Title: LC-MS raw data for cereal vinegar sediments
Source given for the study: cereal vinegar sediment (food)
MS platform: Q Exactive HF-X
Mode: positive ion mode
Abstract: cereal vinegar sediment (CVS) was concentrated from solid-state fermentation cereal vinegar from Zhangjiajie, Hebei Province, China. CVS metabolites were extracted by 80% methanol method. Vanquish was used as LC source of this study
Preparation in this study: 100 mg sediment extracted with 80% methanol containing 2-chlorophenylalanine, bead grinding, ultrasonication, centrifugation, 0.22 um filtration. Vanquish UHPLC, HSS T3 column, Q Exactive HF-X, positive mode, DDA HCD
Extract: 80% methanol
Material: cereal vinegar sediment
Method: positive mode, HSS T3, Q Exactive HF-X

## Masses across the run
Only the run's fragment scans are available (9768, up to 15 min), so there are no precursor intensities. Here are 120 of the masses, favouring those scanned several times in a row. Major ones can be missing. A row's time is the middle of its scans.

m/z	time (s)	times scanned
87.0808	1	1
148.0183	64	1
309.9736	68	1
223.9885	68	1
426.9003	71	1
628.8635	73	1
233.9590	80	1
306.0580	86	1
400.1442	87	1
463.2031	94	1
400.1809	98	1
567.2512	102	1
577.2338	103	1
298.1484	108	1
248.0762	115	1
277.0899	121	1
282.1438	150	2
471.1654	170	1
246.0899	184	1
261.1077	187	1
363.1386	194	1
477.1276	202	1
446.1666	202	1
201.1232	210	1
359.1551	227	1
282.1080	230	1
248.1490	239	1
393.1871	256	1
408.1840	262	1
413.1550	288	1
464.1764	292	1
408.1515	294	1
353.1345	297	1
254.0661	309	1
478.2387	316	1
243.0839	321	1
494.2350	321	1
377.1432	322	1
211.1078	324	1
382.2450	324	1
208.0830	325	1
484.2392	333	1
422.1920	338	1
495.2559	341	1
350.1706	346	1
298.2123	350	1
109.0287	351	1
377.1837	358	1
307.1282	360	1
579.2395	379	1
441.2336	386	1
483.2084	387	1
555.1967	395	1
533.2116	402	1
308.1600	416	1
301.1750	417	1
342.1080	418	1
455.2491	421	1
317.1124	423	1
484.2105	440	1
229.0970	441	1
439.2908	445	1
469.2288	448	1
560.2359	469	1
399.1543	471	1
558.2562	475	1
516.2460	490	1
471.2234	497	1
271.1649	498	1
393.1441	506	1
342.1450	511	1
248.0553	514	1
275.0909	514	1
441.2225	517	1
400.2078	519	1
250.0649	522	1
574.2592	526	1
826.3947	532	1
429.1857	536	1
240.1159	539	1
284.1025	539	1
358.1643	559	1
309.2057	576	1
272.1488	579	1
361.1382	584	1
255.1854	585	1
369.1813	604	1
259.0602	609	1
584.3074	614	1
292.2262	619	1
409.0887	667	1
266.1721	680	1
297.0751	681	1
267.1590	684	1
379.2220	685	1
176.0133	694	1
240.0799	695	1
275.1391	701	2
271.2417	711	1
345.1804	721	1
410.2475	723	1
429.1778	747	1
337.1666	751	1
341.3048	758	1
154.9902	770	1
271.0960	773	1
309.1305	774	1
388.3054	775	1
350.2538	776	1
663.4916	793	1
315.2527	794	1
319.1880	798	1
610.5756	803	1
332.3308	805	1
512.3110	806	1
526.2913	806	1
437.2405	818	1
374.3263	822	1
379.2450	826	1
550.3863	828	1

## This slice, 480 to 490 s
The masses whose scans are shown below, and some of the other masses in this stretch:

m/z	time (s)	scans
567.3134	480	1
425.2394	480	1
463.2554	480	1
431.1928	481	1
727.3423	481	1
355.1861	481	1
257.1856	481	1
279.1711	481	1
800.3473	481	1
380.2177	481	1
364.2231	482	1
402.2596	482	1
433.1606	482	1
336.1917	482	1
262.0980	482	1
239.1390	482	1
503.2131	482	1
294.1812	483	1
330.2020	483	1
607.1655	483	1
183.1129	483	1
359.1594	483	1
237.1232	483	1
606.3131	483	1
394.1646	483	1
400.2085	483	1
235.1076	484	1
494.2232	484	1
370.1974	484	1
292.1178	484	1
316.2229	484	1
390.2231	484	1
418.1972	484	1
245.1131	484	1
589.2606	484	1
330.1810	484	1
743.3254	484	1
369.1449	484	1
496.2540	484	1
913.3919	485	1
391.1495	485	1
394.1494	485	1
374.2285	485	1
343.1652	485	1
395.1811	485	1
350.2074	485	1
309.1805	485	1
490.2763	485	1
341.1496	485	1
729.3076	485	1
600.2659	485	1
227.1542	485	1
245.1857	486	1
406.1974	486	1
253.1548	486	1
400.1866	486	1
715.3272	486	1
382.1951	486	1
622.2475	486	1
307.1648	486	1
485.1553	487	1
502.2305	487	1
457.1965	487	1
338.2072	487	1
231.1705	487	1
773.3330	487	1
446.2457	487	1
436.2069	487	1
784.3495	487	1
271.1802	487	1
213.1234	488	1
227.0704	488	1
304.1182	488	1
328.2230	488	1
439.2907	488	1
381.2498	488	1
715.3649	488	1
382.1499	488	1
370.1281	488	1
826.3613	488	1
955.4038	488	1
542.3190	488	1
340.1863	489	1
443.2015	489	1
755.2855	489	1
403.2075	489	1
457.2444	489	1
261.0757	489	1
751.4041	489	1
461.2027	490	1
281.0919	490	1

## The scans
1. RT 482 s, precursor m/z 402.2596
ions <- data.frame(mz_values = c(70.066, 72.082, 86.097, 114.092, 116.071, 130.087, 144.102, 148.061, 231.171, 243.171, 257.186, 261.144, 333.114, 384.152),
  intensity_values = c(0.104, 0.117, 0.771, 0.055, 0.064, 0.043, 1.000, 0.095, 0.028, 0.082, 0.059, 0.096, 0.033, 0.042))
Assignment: C19H36N3O6+; most likely C19H35N3O6 as [M+H]+. No structure assigned. Estimated probability 0.92.
Peaks:
70.066 C4H8N+
72.082 C4H10N+
86.097 C5H12N+
114.092 C6H12NO+
116.071 C5H10NO2+
130.087 C6H12NO2+
144.102 C7H14NO2+
148.061 C5H10NO4+
243.171 C12H23N2O3+

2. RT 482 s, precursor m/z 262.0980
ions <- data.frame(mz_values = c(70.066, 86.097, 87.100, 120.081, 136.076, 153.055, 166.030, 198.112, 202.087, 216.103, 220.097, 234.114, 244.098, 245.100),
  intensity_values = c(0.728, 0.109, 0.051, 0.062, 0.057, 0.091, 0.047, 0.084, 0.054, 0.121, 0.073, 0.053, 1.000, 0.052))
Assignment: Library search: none. No formula scored well. By mass alone: 136.076 C8H10NO+, 120.081 C8H10N+, 86.097 C5H12N+.

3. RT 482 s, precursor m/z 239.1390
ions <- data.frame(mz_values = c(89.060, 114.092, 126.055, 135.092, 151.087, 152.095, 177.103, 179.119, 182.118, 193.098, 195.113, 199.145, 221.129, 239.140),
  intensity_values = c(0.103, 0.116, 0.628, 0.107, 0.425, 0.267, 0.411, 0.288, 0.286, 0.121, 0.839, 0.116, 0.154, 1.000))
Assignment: The ion is C12H19N2O3+. Estimated probability 0.99.
Peaks:
114.092 C6H12NO+
126.055 C6H8NO2+
135.092 C8H11N2+
151.087 C8H11N2O+ (C4H8O2 lost)
152.095 C8H12N2O+•
177.103 C10H13N2O+ (C2H6O2 lost)
179.119 C10H15N2O+ (C2H4O2 lost)
182.118 C10H16NO2+ (C2H3NO lost)
193.098 C10H13N2O2+ (C2H6O lost)
195.113 C10H15N2O2+ (C2H4O lost)
221.129 C12H17N2O2+ (H2O lost)
239.140 precursor

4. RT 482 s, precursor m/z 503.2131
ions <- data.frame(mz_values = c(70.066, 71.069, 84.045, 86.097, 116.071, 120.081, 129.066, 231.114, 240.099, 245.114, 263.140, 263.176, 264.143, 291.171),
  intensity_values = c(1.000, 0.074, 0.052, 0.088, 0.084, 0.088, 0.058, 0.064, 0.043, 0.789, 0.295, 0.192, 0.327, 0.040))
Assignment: C24H31N4O8+; most likely C24H30N4O8 as [M+H]+. No structure assigned. Estimated probability 1.00.
Peaks:
70.066 C4H8N+
84.045 C4H6NO+
86.097 C5H12N+
116.071 C5H10NO2+
120.081 C8H10N+
129.066 C5H9N2O2+
231.114 C13H15N2O2+
240.099 C10H14N3O4+
245.114 C10H17N2O5+
263.140 C14H19N2O3+
263.176 C15H23N2O2+
291.171 C16H23N2O3+

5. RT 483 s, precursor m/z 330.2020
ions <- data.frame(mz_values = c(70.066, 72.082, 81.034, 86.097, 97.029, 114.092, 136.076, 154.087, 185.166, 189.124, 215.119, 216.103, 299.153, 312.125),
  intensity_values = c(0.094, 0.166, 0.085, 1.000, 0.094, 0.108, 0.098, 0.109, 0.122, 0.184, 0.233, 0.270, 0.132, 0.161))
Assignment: The ion is C15H28N3O5+. This ion alone may not settle the call. Estimated probability 0.94.
Peaks:
70.066 C4H8N+
72.082 C4H10N+
81.034 C5H5O+
86.097 C5H12N+
97.029 C5H5O2+
114.092 C6H12NO+
136.076 C8H10NO+
154.087 C8H12NO2+
185.166 C10H21N2O+
189.124 C8H17N2O3+
215.119 C13H15N2O+
216.103 C13H14NO2+

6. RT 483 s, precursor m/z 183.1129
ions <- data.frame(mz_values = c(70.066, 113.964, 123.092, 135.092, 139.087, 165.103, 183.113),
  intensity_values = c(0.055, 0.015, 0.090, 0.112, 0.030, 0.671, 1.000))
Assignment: The ion is C9H15N2O2+. Estimated probability 0.99.
Peaks:
70.066 C4H8N+
123.092 C7H11N2+ (C2H4O2 lost)
135.092 C8H11N2+ (CH4O2 lost)
139.087 C7H11N2O+ (C2H4O lost)
165.103 C9H13N2O+ (H2O lost)
183.113 precursor

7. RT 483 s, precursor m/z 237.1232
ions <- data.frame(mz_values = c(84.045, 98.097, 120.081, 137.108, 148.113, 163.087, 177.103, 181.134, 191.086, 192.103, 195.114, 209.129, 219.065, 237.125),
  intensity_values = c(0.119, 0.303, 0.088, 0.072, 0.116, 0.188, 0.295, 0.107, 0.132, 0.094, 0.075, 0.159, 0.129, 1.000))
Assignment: The ion is C12H17N2O3+. Estimated probability 0.99.
Peaks:
84.045 C4H6NO+
98.097 C6H12N+
120.081 C8H10N+
137.108 C8H13N2+
148.113 C10H14N+ (C2H3NO3 lost)
163.087 C9H11N2O+ (C3H6O2 lost)
177.103 C10H13N2O+ (C2H4O2 lost)
181.134 C10H17N2O+ (C2O2 lost)
192.103 C11H14NO2+ (CH3NO lost)
195.114 C10H15N2O2+ (C2H2O lost)
209.129 C11H17N2O2+ (CO lost)
237.125 precursor

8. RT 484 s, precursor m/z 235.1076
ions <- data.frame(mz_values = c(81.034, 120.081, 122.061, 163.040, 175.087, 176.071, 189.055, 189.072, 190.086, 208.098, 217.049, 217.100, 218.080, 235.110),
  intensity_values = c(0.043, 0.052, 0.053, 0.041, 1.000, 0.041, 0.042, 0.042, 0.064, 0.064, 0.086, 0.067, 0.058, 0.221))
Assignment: C12H15N2O3+; most likely C12H14N2O3 as [M+H]+. No structure assigned. Estimated probability 0.74.
Peaks:
81.034 C5H5O+
120.081 C8H10N+
122.061 C7H8NO+
163.040 C9H7O3+ (C3H8N2 lost)
175.087 C10H11N2O+ (C2H4O2 lost)
176.071 C10H10NO2+ (C2H5NO lost)
189.055 C11H9O3+ (CH6N2 lost)
208.098 C11H14NO3+ (HCN lost)
235.110 precursor

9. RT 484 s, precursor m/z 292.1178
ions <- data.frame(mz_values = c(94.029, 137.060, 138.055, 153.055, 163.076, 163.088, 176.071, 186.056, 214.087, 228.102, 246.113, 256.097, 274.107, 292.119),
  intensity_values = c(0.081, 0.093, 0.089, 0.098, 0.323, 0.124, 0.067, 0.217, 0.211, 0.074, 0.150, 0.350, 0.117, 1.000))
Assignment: The ion is C15H18NO5+. Estimated probability 1.00.
Peaks:
94.029 C5H4NO+
137.060 C8H9O2+
138.055 C7H8NO2+
153.055 C8H9O3+
163.076 C10H11O2+
176.071 C10H10NO2+
186.056 C11H8NO2+
214.087 C13H12NO2+ (C2H6O3 lost)
228.102 C14H14NO2+ (CH2O2 + H2O lost)
246.113 C14H16NO3+ (CH2O2 lost)
256.097 C15H14NO3+ (2 H2O lost)
292.119 precursor

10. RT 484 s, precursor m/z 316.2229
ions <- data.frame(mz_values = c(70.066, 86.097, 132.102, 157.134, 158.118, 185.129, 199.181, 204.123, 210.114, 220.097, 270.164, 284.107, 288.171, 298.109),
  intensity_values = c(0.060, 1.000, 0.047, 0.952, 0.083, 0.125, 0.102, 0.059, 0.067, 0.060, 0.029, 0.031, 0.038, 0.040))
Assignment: C15H30N3O4+; most likely C15H29N3O4 as [M+H]+. No structure assigned. Estimated probability 0.96.
Structure candidates for C15H29N3O4 [M+H]+, most likely first:
Ala-Ile-Ile, CCC(C)C(NC(=O)C(NC(=O)C(C)N)C(C)CC)C(=O)O (0.08)
Ala-Ile-Leu, CCC(C)C(NC(=O)C(C)N)C(=O)NC(CC(C)C)C(=O)O (0.06)
Ala-Leu-Ile, CCC(C)C(NC(=O)C(CC(C)C)NC(=O)C(C)N)C(=O)O (0.05)
Ala-Leu-Leu, CC(C)CC(NC(=O)C(CC(C)C)NC(=O)C(C)N)C(=O)O (0.03)
other (0.78)
Peaks:
70.066 C4H8N+
86.097 C5H12N+
132.102 C6H14NO2+
157.134 C8H17N2O+
158.118 C8H16NO2+
185.129 C9H17N2O2+
199.181 C11H23N2O+
204.123 C9H18NO4+

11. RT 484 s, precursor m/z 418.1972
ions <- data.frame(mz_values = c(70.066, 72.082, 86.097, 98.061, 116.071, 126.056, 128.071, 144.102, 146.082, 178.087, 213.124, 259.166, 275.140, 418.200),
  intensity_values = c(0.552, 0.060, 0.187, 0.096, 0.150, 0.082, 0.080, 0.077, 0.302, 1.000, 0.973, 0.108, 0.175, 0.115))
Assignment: C21H28N3O6+; most likely C21H27N3O6 as [M+H]+. No structure assigned. Estimated probability 1.00.
Peaks:
70.066 C4H8N+
72.082 C4H10N+
86.097 C5H12N+
98.061 C5H8NO+
116.071 C5H10NO2+
126.056 C6H8NO2+
128.071 C6H10NO2+
144.102 C7H14NO2+
146.082 C6H12NO3+
178.087 C10H12NO2+
213.124 C10H17N2O3+
259.166 C12H23N2O4+
275.140 C15H19N2O3+
418.200 precursor

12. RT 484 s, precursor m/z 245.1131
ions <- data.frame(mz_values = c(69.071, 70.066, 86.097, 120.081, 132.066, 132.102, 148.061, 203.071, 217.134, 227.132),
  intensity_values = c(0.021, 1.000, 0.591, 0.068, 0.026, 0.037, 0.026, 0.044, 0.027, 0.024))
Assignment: The ion is C10H17N2O5+. Estimated probability 1.00. Likely class: Carboxylic acids and derivatives. Possibly formed in the source.
Peaks:
70.066 C4H8N+
86.097 C5H12N+
120.081 C8H10N+

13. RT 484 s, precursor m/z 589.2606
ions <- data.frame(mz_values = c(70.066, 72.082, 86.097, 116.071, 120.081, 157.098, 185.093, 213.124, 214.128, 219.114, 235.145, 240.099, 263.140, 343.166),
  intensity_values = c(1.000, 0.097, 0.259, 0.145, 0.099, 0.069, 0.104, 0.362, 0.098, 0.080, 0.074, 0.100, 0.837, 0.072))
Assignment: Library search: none. No formula scored well. By mass alone: 157.098 C7H13N2O2+, 120.081 C8H10N+, 116.071 C5H10NO2+, 86.097 C5H12N+, 72.082 C4H10N+, 70.066 C4H8N+.

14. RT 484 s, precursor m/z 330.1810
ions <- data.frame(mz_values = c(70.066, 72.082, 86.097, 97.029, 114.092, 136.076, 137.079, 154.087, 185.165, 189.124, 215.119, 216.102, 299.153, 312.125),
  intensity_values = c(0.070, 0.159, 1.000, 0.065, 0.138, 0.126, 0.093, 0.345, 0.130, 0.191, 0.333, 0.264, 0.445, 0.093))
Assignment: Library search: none. Ranked ion formulas (unconfirmed): C18H24N3O3+ 0.81. If right, neutral C18H23N3O3, [M+H]+. If C18H24N3O3+: fragment formulas: 216.102 C13H14NO2+, 215.119 C13H15N2O+, 189.124 C8H17N2O3+, 154.087 C8H12NO2+, 136.076 C8H10NO+, 114.092 C6H12NO+, 97.029 C5H5O2+, 86.097 C5H12N+, 72.082 C4H10N+, 70.066 C4H8N+.

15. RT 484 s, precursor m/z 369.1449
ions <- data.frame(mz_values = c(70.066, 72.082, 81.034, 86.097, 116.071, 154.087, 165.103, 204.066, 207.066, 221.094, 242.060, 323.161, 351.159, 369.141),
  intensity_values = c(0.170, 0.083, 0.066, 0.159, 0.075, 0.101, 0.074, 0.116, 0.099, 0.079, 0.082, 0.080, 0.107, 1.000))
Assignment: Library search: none. No formula scored well. By mass alone: 165.103 C9H13N2O+, 154.087 C8H12NO2+, 116.071 C5H10NO2+, 86.097 C5H12N+, 81.034 C5H5O+.

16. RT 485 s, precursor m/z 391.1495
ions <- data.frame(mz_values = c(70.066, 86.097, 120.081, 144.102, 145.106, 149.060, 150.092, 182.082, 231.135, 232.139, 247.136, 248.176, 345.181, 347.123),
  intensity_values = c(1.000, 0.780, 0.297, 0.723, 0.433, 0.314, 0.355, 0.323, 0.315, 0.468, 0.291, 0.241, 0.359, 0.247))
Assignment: The ion is C19H23N2O7+. This ion alone may not settle the call. Estimated probability 0.95.
Peaks:
70.066 C4H8N+
86.097 C5H12N+
120.081 C8H10N+
144.102 C7H14NO2+
149.060 C9H9O2+
150.092 C9H12NO+
182.082 C9H12NO3+
247.136 C18H17N+•

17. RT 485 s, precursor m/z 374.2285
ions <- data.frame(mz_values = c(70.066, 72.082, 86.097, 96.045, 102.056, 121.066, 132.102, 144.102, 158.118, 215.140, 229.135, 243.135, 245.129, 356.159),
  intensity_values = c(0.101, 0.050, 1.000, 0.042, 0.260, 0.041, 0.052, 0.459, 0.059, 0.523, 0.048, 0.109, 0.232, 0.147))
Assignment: C17H32N3O6+; most likely C17H31N3O6 as [M+H]+. No structure assigned. Estimated probability 1.00.
Peaks:
70.066 C4H8N+
72.082 C4H10N+
86.097 C5H12N+
96.045 C5H6NO+
102.056 C4H8NO2+
121.066 C8H9O+
132.102 C6H14NO2+
144.102 C7H14NO2+
158.118 C8H16NO2+
215.140 C10H19N2O3+
229.135 C14H17N2O+
243.135 C11H19N2O4+
245.129 C14H17N2O2+

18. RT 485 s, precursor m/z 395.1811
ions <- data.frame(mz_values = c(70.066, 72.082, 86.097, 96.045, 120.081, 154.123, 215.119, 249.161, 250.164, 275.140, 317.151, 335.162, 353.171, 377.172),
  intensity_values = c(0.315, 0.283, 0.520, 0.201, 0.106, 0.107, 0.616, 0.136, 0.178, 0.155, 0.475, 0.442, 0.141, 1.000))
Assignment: Ion formula probably C19H27N2O7+. This ion alone may not settle the call. Estimated probability 0.74.
Peaks:
70.066 C4H8N+
72.082 C4H10N+
86.097 C5H12N+
96.045 C5H6NO+
120.081 C8H10N+
154.123 C9H16NO+
215.119 C13H15N2O+
249.161 C14H21N2O2+
275.140 C15H19N2O3+
317.151 C17H21N2O4+ (C2H6O3 lost)
335.162 C17H23N2O5+ (C2H4O2 lost)
377.172 C19H25N2O6+ (H2O lost)

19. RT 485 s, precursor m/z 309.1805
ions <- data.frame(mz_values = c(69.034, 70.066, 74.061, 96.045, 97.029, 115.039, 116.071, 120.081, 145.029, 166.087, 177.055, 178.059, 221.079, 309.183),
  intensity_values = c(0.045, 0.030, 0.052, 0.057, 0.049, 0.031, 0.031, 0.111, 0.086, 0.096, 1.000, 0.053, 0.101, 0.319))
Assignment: Ion formula probably C16H25N2O4+. This ion alone may not settle the call. Estimated probability 0.68.
Peaks:
69.034 C4H5O+
74.061 C3H8NO+
96.045 C5H6NO+
97.029 C5H5O2+
120.081 C8H10N+
145.029 C9H5O2+
166.087 C9H12NO2+
177.055 C10H9O3+
309.183 precursor

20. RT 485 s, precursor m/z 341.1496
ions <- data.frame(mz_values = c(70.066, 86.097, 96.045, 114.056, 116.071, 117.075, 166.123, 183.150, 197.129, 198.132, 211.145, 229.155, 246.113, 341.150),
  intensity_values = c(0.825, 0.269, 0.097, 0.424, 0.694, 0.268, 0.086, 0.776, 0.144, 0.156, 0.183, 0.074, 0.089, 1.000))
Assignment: Formula C19H20N2O4 ([M+H]+), rings plus double bonds: 11. No structure assigned.
Peaks:
70.066 C4H8N+
86.097 C5H12N+
96.045 C5H6NO+
114.056 C5H8NO2+
116.071 C5H10NO2+
166.123 C10H16NO+
246.113 C14H16NO3+ (C5H5NO lost)
341.150 precursor

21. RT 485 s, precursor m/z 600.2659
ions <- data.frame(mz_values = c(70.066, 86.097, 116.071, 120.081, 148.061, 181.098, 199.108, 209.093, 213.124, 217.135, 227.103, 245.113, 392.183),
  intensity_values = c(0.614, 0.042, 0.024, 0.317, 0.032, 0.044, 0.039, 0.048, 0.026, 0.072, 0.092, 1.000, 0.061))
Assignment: C29H38N5O9+; most likely C29H37N5O9 as [M+H]+. No structure assigned. Estimated probability 0.91.
Structure candidates for C29H37N5O9 [M+H]+, most likely first:
O=C(O)CCC(NC(=O)C1CCCN1C(=O)C(Cc1ccccc1)NC(=O)C1CCCN1C(=O)C1CCC(=O)N1)C(=O)O (in silico) (0.15)
other (0.85)
Peaks:
70.066 C4H8N+
86.097 C5H12N+
120.081 C8H10N+
181.098 C9H13N2O2+
209.093 C10H13N2O3+
217.135 C13H17N2O+
227.103 C10H15N2O4+
392.183 C19H26N3O6+

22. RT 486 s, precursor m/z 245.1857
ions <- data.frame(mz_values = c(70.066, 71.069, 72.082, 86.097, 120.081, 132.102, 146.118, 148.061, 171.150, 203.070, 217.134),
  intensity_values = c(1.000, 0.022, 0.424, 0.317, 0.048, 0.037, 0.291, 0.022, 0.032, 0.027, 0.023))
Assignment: C12H25N2O3+; most likely C12H24N2O3 as [M+H]+. No structure assigned. Estimated probability 0.92. Likely class: Carboxylic acids and derivatives.
Peaks:
70.066 C4H8N+
72.082 C4H10N+
86.097 C5H12N+
120.081 C8H10N+
146.118 C7H16NO2+ (C5H9NO lost)

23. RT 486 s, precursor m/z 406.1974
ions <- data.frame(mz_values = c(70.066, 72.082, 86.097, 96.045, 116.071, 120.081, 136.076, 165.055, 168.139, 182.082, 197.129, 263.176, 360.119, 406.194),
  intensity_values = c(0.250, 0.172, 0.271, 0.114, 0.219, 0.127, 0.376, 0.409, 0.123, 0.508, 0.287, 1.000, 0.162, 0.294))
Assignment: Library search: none. Ranked ion formulas (unconfirmed): C20H28N3O6+ 0.18. By mass alone: 168.139 C10H18NO+, 136.076 C8H10NO+, 120.081 C8H10N+, 116.071 C5H10NO2+, 96.045 C5H6NO+, 86.097 C5H12N+, 72.082 C4H10N+, 70.066 C4H8N+.

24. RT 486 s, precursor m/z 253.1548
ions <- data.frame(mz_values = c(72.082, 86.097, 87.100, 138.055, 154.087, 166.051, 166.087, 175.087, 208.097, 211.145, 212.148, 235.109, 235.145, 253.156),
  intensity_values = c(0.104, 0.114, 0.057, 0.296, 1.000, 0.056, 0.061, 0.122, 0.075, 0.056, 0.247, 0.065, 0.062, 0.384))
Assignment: Ion formula probably C13H21N2O3+. Estimated probability 0.85.
Peaks:
72.082 C4H10N+
86.097 C5H12N+
138.055 C7H8NO2+
154.087 C8H12NO2+ (C5H9NO lost)
166.051 C8H8NO3+ (C5H13N lost)
166.087 C9H12NO2+ (C4H9NO lost)
175.087 C10H11N2O+
208.097 C11H14NO3+ (C2H7N lost)
211.145 C11H19N2O2+ (C2H2O lost)
235.145 C13H19N2O2+ (H2O lost)
253.156 precursor

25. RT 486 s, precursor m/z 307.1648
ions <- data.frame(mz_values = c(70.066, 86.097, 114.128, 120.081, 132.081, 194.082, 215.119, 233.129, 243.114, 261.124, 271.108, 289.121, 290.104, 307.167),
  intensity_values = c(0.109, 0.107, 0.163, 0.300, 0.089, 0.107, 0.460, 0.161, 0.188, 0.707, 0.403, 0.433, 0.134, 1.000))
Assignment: C16H23N2O4+; most likely C16H22N2O4 as [M+H]+. No structure assigned. Estimated probability 0.81.
Peaks:
70.066 C4H8N+
86.097 C5H12N+
114.128 C7H16N+
120.081 C8H10N+
132.081 C9H10N+
194.082 C10H12NO3+
215.119 C13H15N2O+ (C3H8O3 lost)
233.129 C13H17N2O2+ (C3H6O2 lost)
243.114 C14H15N2O2+
261.124 C14H17N2O3+ (C2H6O lost)
307.167 precursor

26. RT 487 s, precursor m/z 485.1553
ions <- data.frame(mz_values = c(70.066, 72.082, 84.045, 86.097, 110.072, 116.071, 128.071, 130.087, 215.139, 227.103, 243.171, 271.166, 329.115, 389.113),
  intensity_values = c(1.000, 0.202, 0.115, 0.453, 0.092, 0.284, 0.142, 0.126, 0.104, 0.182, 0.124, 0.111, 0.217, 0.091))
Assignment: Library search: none. No formula scored well. By mass alone: 130.087 C6H12NO2+, 128.071 C6H10NO2+, 116.071 C5H10NO2+, 110.072 C5H8N3+, 86.097 C5H12N+, 84.045 C4H6NO+, 70.066 C4H8N+.

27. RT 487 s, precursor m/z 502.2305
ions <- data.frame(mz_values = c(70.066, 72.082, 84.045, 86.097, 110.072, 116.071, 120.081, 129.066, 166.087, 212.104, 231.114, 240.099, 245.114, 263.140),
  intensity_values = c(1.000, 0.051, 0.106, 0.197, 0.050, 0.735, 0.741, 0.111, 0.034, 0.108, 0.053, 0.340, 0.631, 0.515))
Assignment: The ion is C24H32N5O7+. Estimated probability 0.91.
Peaks:
70.066 C4H8N+
72.082 C4H10N+
84.045 C4H6NO+
86.097 C5H12N+
110.072 C5H8N3+
116.071 C5H10NO2+
120.081 C8H10N+
129.066 C5H9N2O2+
212.104 C9H14N3O3+
231.114 C13H15N2O2+
240.099 C10H14N3O4+
245.114 C10H17N2O5+
263.140 C14H19N2O3+

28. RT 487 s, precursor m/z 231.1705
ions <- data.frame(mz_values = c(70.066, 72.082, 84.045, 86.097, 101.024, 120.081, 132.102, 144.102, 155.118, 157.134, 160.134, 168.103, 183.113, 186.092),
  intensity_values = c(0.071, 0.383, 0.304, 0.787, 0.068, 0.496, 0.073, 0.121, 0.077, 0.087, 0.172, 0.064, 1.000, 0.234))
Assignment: C11H23N2O3+; most likely C11H22N2O3 as [M+H]+. No structure assigned. Estimated probability 0.99. Likely class: Carboxylic acids and derivatives.
Peaks:
70.066 C4H8N+
72.082 C4H10N+
84.045 C4H6NO+
86.097 C5H12N+
101.024 C4H5O3+
120.081 C8H10N+
132.102 C6H14NO2+ (C5H9NO lost)
144.102 C7H14NO2+ (C4H9NO lost)
155.118 C8H15N2O+ (C3H8O2 lost)
157.134 C8H17N2O+ (C3H6O2 lost)
160.134 C8H18NO2+ (C3H5NO lost)
168.103 C9H14NO2+
183.113 C9H15N2O2+

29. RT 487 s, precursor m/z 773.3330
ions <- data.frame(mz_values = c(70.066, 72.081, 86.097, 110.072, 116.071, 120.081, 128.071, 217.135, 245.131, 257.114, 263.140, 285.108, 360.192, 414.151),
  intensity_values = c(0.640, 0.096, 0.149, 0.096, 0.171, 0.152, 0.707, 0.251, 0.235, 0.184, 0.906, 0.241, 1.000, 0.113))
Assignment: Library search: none. No formula scored well. By mass alone: 128.071 C6H10NO2+, 120.081 C8H10N+, 116.071 C5H10NO2+, 110.072 C5H8N3+, 86.097 C5H12N+, 72.081 C4H10N+, 70.066 C4H8N+.

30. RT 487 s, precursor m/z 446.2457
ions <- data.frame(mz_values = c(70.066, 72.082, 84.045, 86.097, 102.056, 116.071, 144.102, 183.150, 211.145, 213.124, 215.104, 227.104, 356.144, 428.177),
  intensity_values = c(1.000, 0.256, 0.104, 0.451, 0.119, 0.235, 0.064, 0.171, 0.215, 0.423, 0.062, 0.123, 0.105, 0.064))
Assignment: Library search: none. No formula scored well. By mass alone: 144.102 C7H14NO2+, 116.071 C5H10NO2+, 102.056 C4H8NO2+, 86.097 C5H12N+, 84.045 C4H6NO+.

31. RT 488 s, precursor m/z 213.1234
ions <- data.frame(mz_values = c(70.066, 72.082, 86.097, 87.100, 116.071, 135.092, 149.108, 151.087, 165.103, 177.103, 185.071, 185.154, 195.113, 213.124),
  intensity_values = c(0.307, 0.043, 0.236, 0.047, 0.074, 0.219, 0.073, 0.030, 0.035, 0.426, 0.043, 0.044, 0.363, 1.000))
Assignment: The ion is C10H17N2O3+. Estimated probability 1.00. Likely class: Diazines. Possibly formed in the source.
Peaks:
70.066 C4H8N+
72.082 C4H10N+
86.097 C5H12N+
116.071 C5H10NO2+ (C5H7NO lost)
135.092 C8H11N2+ (C2H6O3 lost)
149.108 C9H13N2+ (CH2O2 + H2O lost)
151.087 C8H11N2O+ (C2H6O2 lost)
165.103 C9H13N2O+ (CH4O2 lost)
177.103 C10H13N2O+ (2 H2O lost)
195.113 C10H15N2O2+ (H2O lost)
213.124 precursor

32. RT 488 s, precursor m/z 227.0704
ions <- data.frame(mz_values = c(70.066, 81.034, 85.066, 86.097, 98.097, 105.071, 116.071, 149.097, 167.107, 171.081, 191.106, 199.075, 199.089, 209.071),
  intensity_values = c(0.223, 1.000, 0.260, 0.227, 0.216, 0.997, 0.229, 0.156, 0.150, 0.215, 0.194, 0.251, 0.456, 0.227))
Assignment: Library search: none. No formula scored well. By mass alone: 149.097 C10H13O+, 116.071 C5H10NO2+, 105.071 C8H9+, 98.097 C6H12N+, 86.097 C5H12N+, 85.066 C5H9O+, 81.034 C5H5O+, 70.066 C4H8N+.

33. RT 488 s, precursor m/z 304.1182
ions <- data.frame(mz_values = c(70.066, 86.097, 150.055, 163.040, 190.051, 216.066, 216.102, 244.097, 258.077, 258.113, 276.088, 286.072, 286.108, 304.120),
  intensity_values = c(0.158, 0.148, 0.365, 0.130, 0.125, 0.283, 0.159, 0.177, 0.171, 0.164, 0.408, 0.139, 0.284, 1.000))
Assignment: The ion is C16H18NO5+. Estimated probability 1.00.
Peaks:
70.066 C4H8N+
86.097 C5H12N+
150.055 C8H8NO2+
163.040 C9H7O3+
190.051 C10H8NO3+
216.066 C12H10NO3+ (C4H8O2 lost)
244.097 C14H14NO3+ (C2H4O2 lost)
258.077 C14H12NO4+ (C2H6O lost)
258.113 C15H16NO3+ (CH2O2 lost)
276.088 C14H14NO5+ (C2H4 lost)
286.108 C16H16NO4+ (H2O lost)
304.120 precursor

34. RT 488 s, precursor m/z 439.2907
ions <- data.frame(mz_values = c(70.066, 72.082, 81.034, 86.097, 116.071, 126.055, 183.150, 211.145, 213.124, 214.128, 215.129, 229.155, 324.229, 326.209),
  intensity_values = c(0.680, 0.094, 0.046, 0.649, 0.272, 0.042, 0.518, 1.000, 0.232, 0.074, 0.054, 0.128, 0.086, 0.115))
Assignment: C22H39N4O5+; most likely C22H38N4O5 as [M+H]+. No structure assigned. Estimated probability 0.94. Likely class: Polypeptides.
Structure candidates for C22H38N4O5 [M+H]+, most likely first:
CC(C)CC(N)C(=O)N1CCCC1C(=O)N1CCCC1C(=O)NC(CC(C)C)C(=O)O (0.04)
CCC(C)C(NC(=O)C1CCCN1C(=O)C1CCCN1C(=O)C(N)CC(C)C)C(=O)O (in silico) (0.04)
CCC(C)C(N)C(=O)N1CCCC1C(=O)N1CCCC1C(=O)NC(C(=O)O)C(C)CC (in silico) (0.03)
CCC(C)C(N)C(=O)N1CCCC1C(=O)N1CCCC1C(=O)NC(CC(C)C)C(=O)O (in silico) (0.03)
other (0.86)
Peaks:
70.066 C4H8N+
72.082 C4H10N+
81.034 C5H5O+
86.097 C5H12N+
116.071 C5H10NO2+
126.055 C6H8NO2+
183.150 C10H19N2O+
211.145 C11H19N2O2+
213.124 C10H17N2O3+
229.155 C11H21N2O3+
324.229 C17H30N3O3+
326.209 C16H28N3O4+

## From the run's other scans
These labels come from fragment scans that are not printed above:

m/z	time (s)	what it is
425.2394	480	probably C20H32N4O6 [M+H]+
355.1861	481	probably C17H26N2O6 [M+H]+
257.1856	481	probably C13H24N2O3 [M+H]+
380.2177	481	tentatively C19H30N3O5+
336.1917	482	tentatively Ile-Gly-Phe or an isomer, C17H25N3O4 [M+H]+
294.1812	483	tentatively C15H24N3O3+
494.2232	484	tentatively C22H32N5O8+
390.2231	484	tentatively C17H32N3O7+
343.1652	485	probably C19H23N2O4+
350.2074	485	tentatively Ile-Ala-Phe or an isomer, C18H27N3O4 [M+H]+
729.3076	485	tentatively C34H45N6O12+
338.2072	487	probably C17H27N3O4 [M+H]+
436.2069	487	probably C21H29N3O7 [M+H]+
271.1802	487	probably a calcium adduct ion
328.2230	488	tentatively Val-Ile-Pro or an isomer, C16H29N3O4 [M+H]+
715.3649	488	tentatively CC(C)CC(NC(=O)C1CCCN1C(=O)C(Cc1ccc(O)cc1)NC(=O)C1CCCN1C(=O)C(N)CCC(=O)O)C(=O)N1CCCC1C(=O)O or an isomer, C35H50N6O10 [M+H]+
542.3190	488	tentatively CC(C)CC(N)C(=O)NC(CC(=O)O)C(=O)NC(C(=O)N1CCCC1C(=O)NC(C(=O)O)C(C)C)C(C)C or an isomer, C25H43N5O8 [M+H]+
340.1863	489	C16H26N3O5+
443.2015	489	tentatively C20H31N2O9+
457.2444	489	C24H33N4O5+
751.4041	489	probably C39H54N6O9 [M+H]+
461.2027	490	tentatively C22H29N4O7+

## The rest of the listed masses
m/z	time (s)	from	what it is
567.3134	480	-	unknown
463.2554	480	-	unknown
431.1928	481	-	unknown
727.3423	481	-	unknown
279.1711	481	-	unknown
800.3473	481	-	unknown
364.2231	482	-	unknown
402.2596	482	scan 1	probably C19H35N3O6 [M+H]+
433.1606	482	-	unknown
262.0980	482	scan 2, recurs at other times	unknown (perhaps background, or a peak's tail)
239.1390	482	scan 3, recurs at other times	C12H19N2O3+ (perhaps background, or a peak's tail)
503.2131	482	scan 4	probably C24H30N4O8 [M+H]+
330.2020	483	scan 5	probably C15H28N3O5+
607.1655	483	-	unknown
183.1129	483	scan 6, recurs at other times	C9H15N2O2+ (perhaps background, or a peak's tail)
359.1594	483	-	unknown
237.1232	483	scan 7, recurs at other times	C12H17N2O3+ (perhaps background, or a peak's tail)
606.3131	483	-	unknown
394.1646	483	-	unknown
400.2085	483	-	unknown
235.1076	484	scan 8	probably C12H14N2O3 [M+H]+
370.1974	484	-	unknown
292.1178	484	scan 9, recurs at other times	C15H18NO5+ (perhaps background, or a peak's tail)
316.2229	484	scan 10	probably C15H29N3O4 [M+H]+
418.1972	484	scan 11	probably C21H27N3O6 [M+H]+
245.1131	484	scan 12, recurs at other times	C10H17N2O5+ (perhaps background, or a peak's tail)
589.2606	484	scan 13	unknown
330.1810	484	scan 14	unknown
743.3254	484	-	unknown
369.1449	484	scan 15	unknown
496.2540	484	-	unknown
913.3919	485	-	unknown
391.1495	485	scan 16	probably C19H23N2O7+
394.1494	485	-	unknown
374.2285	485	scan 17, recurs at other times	probably C17H31N3O6 [M+H]+ (perhaps background, or a peak's tail)
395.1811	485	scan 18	tentatively C19H27N2O7+
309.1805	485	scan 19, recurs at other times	tentatively C16H25N2O4+ (perhaps background, or a peak's tail)
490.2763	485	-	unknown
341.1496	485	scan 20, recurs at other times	probably C19H20N2O4 [M+H]+ (perhaps background, or a peak's tail)
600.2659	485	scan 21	probably C29H37N5O9 [M+H]+
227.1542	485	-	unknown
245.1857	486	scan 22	probably C12H24N2O3 [M+H]+
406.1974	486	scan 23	unknown
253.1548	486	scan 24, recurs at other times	tentatively C13H21N2O3+ (perhaps background, or a peak's tail)
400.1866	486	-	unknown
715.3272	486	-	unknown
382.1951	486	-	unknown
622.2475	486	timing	probably [M+Na]+ of the molecule that gives 600.2659 (C29H37N5O9)
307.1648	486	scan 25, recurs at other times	probably C16H22N2O4 [M+H]+ (perhaps background, or a peak's tail)
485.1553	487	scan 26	unknown
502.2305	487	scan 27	C24H32N5O7+
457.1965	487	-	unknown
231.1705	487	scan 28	probably C11H22N2O3 [M+H]+
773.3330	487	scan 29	unknown
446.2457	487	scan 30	unknown
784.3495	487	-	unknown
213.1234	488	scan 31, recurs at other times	C10H17N2O3+ (perhaps background, or a peak's tail)
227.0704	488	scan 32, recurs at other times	unknown (perhaps background, or a peak's tail)
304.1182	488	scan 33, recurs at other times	C16H18NO5+ (perhaps background, or a peak's tail)
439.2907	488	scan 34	probably C22H38N4O5 [M+H]+
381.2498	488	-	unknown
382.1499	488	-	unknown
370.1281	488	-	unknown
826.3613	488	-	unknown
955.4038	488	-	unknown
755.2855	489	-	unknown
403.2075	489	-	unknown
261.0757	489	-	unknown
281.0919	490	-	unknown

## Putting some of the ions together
- At 485 s, 2 masses probably come from one molecule, C29H37N5O9: 600.2659 [M+H]+ and 622.2475 [M+Na]+.